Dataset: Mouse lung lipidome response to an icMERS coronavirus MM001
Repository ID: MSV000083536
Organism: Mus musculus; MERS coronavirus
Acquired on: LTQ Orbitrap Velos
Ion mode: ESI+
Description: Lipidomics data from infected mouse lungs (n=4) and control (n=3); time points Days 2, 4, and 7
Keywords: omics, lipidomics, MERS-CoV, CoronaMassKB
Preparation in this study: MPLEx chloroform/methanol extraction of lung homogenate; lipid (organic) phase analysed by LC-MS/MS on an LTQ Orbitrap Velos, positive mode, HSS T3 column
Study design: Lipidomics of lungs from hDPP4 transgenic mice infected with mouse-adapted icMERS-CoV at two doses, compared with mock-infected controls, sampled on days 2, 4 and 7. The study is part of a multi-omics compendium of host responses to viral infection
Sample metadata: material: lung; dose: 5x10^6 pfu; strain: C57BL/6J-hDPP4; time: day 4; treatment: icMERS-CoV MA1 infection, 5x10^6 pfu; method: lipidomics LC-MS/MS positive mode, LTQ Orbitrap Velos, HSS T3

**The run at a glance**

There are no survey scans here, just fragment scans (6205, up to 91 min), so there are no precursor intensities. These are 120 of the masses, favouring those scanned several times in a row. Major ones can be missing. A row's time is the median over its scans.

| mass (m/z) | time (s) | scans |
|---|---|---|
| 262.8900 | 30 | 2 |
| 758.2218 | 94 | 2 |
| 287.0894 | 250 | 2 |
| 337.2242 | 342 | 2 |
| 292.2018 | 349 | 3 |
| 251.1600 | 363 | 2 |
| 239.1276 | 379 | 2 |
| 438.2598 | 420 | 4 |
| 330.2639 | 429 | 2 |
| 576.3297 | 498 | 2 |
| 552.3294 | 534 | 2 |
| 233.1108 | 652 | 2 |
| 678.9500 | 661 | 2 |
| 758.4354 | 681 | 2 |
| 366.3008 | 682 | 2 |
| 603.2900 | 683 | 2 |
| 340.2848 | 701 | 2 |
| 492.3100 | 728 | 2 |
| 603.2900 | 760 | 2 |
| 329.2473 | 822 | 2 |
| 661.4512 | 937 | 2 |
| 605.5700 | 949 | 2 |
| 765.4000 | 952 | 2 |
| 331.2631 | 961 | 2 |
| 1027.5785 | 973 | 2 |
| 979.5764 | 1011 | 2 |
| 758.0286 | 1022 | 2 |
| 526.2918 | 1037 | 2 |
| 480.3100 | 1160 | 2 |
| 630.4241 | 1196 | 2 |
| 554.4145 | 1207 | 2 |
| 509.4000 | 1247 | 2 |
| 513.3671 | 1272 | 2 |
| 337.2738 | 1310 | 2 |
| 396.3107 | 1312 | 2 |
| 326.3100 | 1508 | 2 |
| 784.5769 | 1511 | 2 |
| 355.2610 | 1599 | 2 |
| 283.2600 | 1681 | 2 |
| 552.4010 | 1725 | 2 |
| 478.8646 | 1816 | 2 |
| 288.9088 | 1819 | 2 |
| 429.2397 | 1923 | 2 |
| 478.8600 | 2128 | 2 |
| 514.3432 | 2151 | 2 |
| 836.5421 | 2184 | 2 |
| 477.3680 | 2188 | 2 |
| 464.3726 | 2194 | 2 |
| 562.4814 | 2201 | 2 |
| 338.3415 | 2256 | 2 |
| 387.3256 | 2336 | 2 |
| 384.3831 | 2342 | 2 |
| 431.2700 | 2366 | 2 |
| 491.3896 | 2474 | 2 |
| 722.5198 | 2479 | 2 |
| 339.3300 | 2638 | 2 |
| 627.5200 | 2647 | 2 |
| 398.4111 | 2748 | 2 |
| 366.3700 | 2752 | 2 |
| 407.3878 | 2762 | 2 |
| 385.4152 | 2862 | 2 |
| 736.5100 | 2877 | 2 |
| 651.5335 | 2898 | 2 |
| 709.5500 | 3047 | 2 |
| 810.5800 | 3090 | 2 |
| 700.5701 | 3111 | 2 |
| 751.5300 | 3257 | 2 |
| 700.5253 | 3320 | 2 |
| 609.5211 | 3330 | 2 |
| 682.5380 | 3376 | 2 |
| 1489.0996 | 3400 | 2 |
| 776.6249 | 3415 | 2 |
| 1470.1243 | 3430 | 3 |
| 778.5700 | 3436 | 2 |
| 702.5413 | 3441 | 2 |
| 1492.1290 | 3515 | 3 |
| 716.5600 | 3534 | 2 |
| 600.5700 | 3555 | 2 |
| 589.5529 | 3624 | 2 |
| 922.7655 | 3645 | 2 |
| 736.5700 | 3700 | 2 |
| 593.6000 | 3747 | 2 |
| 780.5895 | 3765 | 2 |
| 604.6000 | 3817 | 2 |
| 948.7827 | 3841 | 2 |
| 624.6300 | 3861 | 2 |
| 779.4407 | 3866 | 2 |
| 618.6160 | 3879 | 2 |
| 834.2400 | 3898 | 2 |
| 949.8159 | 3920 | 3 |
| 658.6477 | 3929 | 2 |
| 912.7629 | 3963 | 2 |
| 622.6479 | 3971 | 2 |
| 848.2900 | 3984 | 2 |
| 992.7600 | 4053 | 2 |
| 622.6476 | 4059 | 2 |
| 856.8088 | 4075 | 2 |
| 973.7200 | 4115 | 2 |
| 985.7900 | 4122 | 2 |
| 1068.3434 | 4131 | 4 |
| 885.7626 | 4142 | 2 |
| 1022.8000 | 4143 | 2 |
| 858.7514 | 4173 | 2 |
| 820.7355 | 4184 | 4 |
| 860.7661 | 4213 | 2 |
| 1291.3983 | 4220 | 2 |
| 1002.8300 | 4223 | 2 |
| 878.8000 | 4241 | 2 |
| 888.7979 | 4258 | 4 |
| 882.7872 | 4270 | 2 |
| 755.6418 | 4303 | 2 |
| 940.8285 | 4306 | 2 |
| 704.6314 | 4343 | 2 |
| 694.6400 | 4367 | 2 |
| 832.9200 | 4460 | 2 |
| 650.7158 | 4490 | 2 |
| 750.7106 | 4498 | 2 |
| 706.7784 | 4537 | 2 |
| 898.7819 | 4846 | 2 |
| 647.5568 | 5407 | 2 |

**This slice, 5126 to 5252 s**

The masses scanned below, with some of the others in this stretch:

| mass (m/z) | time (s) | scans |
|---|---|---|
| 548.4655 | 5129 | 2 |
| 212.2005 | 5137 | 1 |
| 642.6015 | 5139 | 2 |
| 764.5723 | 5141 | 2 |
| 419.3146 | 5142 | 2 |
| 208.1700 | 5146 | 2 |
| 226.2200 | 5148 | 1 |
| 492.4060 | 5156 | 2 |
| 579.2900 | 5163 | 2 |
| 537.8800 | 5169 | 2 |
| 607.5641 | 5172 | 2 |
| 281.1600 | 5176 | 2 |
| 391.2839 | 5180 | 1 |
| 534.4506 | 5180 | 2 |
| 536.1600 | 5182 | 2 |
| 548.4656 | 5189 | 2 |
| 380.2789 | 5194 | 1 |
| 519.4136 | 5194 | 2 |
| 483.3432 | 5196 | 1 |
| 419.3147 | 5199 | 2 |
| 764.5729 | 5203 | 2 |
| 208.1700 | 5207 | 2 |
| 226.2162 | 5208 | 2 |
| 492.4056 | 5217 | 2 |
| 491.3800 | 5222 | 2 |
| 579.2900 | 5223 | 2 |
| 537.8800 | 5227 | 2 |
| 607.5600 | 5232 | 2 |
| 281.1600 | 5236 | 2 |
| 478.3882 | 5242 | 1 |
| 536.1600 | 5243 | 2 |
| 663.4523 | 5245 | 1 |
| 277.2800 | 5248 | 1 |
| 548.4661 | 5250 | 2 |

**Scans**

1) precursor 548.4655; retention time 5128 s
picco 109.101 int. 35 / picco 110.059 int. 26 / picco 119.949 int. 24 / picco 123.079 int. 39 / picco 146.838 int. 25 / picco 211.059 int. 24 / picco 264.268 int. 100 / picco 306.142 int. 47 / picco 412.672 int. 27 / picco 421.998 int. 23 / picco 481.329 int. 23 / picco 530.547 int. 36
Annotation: Best ion formula, uncertain: C34H62NO4+. This scan alone may not settle the call.

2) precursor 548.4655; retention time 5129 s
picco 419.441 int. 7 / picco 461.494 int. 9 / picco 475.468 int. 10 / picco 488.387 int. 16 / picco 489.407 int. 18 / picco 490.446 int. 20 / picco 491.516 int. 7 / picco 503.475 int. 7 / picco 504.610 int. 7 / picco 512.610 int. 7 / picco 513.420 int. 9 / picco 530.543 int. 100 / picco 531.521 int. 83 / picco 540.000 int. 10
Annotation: Best ion formula, uncertain: C34H62NO4+. This scan alone may not settle the call.

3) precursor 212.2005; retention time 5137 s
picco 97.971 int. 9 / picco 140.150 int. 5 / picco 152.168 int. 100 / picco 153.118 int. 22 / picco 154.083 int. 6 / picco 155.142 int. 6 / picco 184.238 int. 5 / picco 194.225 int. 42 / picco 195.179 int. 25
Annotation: Best ion formula, uncertain: C13H26NO+. Much of the strong signal is not assigned to this ion.

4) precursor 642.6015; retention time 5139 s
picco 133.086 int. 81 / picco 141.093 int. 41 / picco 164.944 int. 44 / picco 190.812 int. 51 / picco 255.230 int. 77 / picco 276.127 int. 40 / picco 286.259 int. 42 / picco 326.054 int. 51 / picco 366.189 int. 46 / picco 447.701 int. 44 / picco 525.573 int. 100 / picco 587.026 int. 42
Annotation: Best ion formula, uncertain: C39H80NO5+. Another ion of the same compound would help confirm this.

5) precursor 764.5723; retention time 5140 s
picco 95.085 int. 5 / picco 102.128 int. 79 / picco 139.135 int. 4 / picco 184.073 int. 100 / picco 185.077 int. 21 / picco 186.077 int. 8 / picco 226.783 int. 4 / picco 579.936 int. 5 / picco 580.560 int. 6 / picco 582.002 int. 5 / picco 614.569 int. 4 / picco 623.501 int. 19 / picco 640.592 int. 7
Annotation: By mass alone: 102.128 C6H16N+, 95.085 C7H11+.

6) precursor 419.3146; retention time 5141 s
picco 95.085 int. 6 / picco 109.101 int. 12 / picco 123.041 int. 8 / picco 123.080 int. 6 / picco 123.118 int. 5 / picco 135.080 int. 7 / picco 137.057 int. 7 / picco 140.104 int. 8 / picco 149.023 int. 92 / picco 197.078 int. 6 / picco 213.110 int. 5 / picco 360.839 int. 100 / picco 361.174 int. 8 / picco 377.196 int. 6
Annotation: Likely formula C26H42O4 ([M+H]+, ion C26H43O4+).
Annotated peaks: m/z 95.085 C7H11+ | m/z 109.101 C8H13+ | m/z 123.080 C8H11O+ | m/z 123.118 C9H15+ | m/z 135.080 C9H11O+ | m/z 149.023 C8H5O3+

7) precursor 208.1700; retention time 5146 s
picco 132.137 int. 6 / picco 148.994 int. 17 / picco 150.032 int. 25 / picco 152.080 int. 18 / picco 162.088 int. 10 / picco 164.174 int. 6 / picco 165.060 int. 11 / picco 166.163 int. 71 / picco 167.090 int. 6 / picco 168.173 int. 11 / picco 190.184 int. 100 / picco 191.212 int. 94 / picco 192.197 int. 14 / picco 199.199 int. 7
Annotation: By mass alone: 168.173 C11H22N+, 132.137 C7H18NO+.

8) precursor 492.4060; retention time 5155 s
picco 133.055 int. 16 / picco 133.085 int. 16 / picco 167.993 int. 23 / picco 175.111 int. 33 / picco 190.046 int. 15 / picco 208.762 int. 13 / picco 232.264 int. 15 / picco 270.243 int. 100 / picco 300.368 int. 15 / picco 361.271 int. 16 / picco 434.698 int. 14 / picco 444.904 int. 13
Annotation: Candidate ion formulas, none certain: C30H54NO4+ 0.19.

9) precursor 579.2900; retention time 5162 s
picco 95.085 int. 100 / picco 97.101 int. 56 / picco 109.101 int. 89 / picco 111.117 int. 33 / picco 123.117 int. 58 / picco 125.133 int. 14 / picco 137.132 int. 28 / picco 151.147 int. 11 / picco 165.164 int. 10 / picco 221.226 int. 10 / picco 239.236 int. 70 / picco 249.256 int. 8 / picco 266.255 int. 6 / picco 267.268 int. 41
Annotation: By mass alone: 165.164 C12H21+, 137.132 C10H17+, 125.133 C9H17+, 123.117 C9H15+, 111.117 C8H15+, 109.101 C8H13+, 97.101 C7H13+, 95.085 C7H11+. Candidate ion formulas, none certain: C32H44NaO8+ 0.09; C29H43N2O10+ 0.09.

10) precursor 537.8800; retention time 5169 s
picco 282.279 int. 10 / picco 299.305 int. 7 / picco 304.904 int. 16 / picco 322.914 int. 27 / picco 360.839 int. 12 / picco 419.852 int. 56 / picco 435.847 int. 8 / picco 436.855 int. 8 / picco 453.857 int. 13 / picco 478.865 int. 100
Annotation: Reads as inorganic or metal-containing ion.

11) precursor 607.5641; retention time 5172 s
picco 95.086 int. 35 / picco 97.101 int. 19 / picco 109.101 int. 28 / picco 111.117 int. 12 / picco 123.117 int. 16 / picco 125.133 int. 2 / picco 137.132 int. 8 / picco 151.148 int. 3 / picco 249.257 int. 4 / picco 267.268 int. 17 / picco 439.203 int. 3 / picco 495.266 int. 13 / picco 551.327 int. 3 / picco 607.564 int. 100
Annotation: The ion is C39H75O4+. Likely class: Glycerolipids.
Annotated peaks: m/z 95.086 C7H11+ | m/z 97.101 C7H13+ | m/z 109.101 C8H13+ | m/z 111.117 C8H15+ | m/z 123.117 C9H15+ | m/z 125.133 C9H17+ | m/z 137.132 C10H17+ | m/z 151.148 C11H19+ | m/z 249.257 C18H33+ | m/z 267.268 C18H35O+ | m/z 607.564 C39H75O4+ (precursor)

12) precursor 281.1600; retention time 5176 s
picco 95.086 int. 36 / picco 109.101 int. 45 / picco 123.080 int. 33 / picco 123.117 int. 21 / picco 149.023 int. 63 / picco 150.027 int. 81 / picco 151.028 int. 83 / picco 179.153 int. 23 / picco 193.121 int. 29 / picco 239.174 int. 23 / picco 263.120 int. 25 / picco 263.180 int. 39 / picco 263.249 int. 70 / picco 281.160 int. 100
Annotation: No annotation.

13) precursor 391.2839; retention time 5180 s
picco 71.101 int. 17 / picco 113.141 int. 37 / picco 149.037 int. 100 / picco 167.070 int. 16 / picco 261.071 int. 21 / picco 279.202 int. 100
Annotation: Best ion formula, uncertain: C24H39O4+. Much of the strong signal is not assigned to this ion.

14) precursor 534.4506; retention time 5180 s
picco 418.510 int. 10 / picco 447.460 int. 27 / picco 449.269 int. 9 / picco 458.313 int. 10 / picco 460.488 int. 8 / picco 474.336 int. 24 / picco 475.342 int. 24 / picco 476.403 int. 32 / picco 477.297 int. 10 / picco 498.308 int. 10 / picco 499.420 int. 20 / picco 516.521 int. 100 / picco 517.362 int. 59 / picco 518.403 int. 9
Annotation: Best ion formula, uncertain: C33H60NO4+.

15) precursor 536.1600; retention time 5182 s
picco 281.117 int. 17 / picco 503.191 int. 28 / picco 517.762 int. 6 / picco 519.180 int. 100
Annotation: Reads as siloxane background ion. This scan alone may not settle the call.

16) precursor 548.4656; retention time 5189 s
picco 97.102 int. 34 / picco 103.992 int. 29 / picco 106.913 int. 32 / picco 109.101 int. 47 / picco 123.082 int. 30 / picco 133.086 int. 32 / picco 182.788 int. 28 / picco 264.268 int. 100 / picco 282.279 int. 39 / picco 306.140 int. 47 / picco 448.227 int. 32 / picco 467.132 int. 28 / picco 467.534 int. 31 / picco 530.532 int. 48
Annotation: Best ion formula, uncertain: C34H62NO4+.

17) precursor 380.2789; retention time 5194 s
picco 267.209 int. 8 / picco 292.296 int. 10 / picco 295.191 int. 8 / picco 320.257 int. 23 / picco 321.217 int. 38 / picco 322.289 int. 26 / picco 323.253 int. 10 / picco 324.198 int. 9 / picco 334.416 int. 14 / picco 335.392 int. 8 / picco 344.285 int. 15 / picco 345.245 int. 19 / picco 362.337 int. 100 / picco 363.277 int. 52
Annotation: Best ion formula, uncertain: C22H38NO4+.

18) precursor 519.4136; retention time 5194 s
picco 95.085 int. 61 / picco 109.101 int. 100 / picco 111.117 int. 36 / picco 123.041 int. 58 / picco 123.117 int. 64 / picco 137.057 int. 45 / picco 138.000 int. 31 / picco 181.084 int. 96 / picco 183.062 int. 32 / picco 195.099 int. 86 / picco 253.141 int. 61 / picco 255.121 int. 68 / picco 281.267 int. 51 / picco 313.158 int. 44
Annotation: By mass alone: 123.117 C9H15+, 111.117 C8H15+, 109.101 C8H13+, 95.085 C7H11+.

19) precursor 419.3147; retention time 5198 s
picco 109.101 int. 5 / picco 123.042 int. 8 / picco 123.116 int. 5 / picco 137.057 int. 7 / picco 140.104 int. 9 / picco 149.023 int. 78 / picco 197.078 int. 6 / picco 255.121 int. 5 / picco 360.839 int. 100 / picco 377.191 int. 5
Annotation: Best ion formula, uncertain: C26H43O4+. This scan alone may not settle the call.

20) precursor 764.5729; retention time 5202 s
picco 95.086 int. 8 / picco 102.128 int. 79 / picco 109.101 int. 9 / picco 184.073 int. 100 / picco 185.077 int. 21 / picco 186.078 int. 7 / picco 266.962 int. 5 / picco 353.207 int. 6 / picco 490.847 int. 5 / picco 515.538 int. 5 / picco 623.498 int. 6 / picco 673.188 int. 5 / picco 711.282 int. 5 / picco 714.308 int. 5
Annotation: By mass alone: 109.101 C8H13+, 102.128 C6H16N+, 95.086 C7H11+.

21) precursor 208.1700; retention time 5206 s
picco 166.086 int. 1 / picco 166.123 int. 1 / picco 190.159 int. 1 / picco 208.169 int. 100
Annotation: Best ion formula, uncertain: C13H22NO+. Possibly formed in the source.
Annotated peaks: m/z 166.123 C10H16NO+ | m/z 190.159 C13H20N+ | m/z 208.169 C13H22NO+ (precursor)

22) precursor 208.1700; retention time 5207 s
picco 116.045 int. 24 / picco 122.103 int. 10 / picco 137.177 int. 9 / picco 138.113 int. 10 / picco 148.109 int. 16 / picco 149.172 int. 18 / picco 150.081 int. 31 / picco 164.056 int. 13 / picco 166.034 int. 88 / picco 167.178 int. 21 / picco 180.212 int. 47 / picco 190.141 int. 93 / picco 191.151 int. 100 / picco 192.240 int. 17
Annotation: Best ion formula, uncertain: C13H22NO+. Possibly formed in the source. Much of the strong signal is not assigned to this ion.

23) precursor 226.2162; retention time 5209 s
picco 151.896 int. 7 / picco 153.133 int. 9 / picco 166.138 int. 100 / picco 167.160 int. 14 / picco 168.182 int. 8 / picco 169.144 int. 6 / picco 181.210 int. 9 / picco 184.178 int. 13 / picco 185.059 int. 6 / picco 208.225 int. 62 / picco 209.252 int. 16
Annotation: The ion is C14H28NO+. This scan alone may not settle the call. Much of the strong signal is not assigned to this ion.

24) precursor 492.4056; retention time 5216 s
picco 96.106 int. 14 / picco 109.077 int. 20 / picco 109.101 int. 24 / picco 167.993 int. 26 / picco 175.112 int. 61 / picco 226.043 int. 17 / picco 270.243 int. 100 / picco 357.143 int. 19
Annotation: By mass alone: 109.101 C8H13+, 109.077 C6H9N2+. Candidate ion formulas, none certain: C30H54NO4+ 0.24.

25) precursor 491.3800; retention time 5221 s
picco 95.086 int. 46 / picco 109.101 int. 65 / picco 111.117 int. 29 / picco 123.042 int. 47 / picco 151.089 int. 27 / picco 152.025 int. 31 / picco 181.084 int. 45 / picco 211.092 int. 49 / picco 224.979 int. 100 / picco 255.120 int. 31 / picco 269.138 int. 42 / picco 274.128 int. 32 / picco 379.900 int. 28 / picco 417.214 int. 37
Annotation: By mass alone: 111.117 C8H15+, 109.101 C8H13+, 95.086 C7H11+.

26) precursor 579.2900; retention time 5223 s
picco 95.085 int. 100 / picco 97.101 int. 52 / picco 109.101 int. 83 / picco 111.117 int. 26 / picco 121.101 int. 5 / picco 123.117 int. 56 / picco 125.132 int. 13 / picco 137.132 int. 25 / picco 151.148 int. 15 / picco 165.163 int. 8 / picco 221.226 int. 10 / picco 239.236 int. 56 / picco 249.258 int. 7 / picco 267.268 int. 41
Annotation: By mass alone: 165.163 C12H21+, 151.148 C11H19+, 137.132 C10H17+, 125.132 C9H17+, 123.117 C9H15+, 111.117 C8H15+, 109.101 C8H13+, 97.101 C7H13+, 95.085 C7H11+. Candidate ion formulas, none certain: C32H44NaO8+ 0.09.

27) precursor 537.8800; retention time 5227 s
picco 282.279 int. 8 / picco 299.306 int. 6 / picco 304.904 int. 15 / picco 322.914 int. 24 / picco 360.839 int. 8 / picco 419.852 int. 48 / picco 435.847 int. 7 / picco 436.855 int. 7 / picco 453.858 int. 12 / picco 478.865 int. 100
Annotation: Reads as inorganic or metal-containing ion.

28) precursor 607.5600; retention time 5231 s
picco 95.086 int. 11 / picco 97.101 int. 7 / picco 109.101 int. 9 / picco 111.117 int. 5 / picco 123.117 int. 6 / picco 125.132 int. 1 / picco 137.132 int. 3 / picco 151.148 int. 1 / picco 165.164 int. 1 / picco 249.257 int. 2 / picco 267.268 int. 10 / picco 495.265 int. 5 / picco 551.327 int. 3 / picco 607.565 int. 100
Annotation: By mass alone: 165.164 C12H21+, 151.148 C11H19+, 137.132 C10H17+, 125.132 C9H17+, 123.117 C9H15+, 111.117 C8H15+, 109.101 C8H13+, 97.101 C7H13+, 95.086 C7H11+. Candidate ion formulas, none certain: C39H75O4+ 0.29.

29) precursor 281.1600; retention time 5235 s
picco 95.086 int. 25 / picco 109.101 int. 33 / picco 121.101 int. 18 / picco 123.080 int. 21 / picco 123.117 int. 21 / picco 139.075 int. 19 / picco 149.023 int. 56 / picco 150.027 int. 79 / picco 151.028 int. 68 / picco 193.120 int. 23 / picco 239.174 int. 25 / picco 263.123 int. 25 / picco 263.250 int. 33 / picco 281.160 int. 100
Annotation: By mass alone: 123.117 C9H15+.

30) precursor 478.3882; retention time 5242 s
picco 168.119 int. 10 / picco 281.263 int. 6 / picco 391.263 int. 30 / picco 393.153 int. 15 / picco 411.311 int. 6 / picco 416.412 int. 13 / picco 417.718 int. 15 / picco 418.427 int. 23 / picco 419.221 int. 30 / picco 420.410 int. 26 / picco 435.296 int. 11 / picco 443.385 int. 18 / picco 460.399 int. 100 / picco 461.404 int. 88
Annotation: Best ion formula, uncertain: C29H52NO4+. Much of the strong signal is not assigned to this ion.

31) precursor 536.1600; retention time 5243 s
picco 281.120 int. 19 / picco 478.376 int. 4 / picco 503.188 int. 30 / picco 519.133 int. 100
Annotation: Reads as siloxane background ion. This scan alone may not settle the call.

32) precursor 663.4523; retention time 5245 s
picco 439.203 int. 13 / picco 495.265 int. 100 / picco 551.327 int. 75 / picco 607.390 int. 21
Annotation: Likely Tris(2,4-di-tert-butylphenyl)phosphate, CC(C)(C)c1ccc(OP(=O)(Oc2ccc(C(C)(C)C)cc2C(C)(C)C)Oc2ccc(C(C)(C)C)cc2C(C)(C)C)c(C(C)(C)C)c1 (C42H63O4P, [M+H]+). Likely class: Organic phosphoric acids and derivatives.
Annotated peaks: m/z 439.203 C26H32O4P+ | m/z 495.265 C30H40O4P+ | m/z 551.327 C34H48O4P+ | m/z 607.390 C38H56O4P+
Possible structures for C42H63O4P [M+H]+ (probability): 0.80 Tris(2,4-di-tert-butylphenyl)phosphate, CC(C)(C)c1ccc(OP(=O)(Oc2ccc(C(C)(C)C)cc2C(C)(C)C)Oc2ccc(C(C)(C)C)cc2C(C)(C)C)c(C(C)(C)C)c1 | 0.04 tris(3,5-ditert-butylphenyl) phosphate, CC(C)(C)c1cc(OP(=O)(Oc2cc(C(C)(C)C)cc(C(C)(C)C)c2)Oc2cc(C(C)(C)C)cc(C(C)(C)C)c2)cc(C(C)(C)C)c1 | 0.16 something else

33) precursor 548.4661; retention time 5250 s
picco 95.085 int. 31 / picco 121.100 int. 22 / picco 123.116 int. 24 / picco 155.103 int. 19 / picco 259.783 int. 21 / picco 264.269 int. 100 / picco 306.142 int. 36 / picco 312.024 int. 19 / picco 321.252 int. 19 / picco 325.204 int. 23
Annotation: Best ion formula, uncertain: C34H62NO4+.
Annotated peaks: m/z 95.085 C7H11+ | m/z 121.100 C9H13+ | m/z 123.116 C9H15+ | m/z 264.269 C18H34N+

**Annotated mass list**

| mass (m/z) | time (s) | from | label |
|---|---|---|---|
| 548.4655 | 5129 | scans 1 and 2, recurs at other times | tentatively C34H62NO4+ (perhaps background, or a peak's tail) |
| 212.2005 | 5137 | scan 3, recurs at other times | tentatively C13H26NO+ (the spectrum may be mixed) (perhaps background, or a peak's tail) |
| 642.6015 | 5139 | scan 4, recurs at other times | tentatively C39H80NO5+ (perhaps background, or a peak's tail) |
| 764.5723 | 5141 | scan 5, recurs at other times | unknown (perhaps background, or a peak's tail) |
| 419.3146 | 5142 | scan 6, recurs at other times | probably C26H42O4 [M+H]+ (perhaps background, or a peak's tail) |
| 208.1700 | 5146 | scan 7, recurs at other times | unknown (perhaps background, or a peak's tail) |
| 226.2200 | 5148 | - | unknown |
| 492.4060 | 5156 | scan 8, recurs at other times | unknown (perhaps background, or a peak's tail) |
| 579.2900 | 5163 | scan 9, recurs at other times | unknown (perhaps background, or a peak's tail) |
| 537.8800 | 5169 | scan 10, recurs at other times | probably an inorganic or metal-containing ion (perhaps background, or a peak's tail) |
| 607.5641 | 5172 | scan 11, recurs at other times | C39H75O4+ (perhaps background, or a peak's tail) |
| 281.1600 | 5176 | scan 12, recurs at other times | unknown (perhaps background, or a peak's tail) |
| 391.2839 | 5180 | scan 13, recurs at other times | tentatively C24H39O4+ (the spectrum may be mixed) (perhaps background, or a peak's tail) |
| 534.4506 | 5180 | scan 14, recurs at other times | tentatively C33H60NO4+ (perhaps background, or a peak's tail) |
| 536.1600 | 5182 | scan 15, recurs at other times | probably a siloxane background ion (perhaps background, or a peak's tail) |
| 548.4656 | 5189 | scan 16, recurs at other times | tentatively C34H62NO4+ (perhaps background, or a peak's tail) |
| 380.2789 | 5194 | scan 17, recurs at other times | tentatively C22H38NO4+ (perhaps background, or a peak's tail) |
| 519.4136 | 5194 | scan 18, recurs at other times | unknown (perhaps background, or a peak's tail) |
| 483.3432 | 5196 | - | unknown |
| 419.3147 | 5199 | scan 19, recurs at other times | tentatively C26H43O4+ (perhaps background, or a peak's tail) |
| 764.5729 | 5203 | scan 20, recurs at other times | unknown (perhaps background, or a peak's tail) |
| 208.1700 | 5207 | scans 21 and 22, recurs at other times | tentatively C13H22NO+ (perhaps background, or a peak's tail) |
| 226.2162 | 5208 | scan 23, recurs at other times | probably C14H28NO+ (the spectrum may be mixed) (perhaps background, or a peak's tail) |
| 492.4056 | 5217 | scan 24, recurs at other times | unknown (perhaps background, or a peak's tail) |
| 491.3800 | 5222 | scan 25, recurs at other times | unknown (perhaps background, or a peak's tail) |
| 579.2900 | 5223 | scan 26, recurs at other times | unknown (perhaps background, or a peak's tail) |
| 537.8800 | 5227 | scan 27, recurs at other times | probably an inorganic or metal-containing ion (perhaps background, or a peak's tail) |
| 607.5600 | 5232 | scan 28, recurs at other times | unknown (perhaps background, or a peak's tail) |
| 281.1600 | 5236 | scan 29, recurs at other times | unknown (perhaps background, or a peak's tail) |
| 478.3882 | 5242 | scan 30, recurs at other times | tentatively C29H52NO4+ (the spectrum may be mixed) (perhaps background, or a peak's tail) |
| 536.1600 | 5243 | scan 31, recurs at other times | probably a siloxane background ion (perhaps background, or a peak's tail) |
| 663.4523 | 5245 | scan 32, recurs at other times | likely Tris(2,4-di-tert-butylphenyl)phosphate, C42H63O4P [M+H]+, usually a lab contaminant (perhaps background, or a peak's tail) |
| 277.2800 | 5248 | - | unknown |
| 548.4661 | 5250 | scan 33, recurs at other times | tentatively C34H62NO4+ (perhaps background, or a peak's tail) |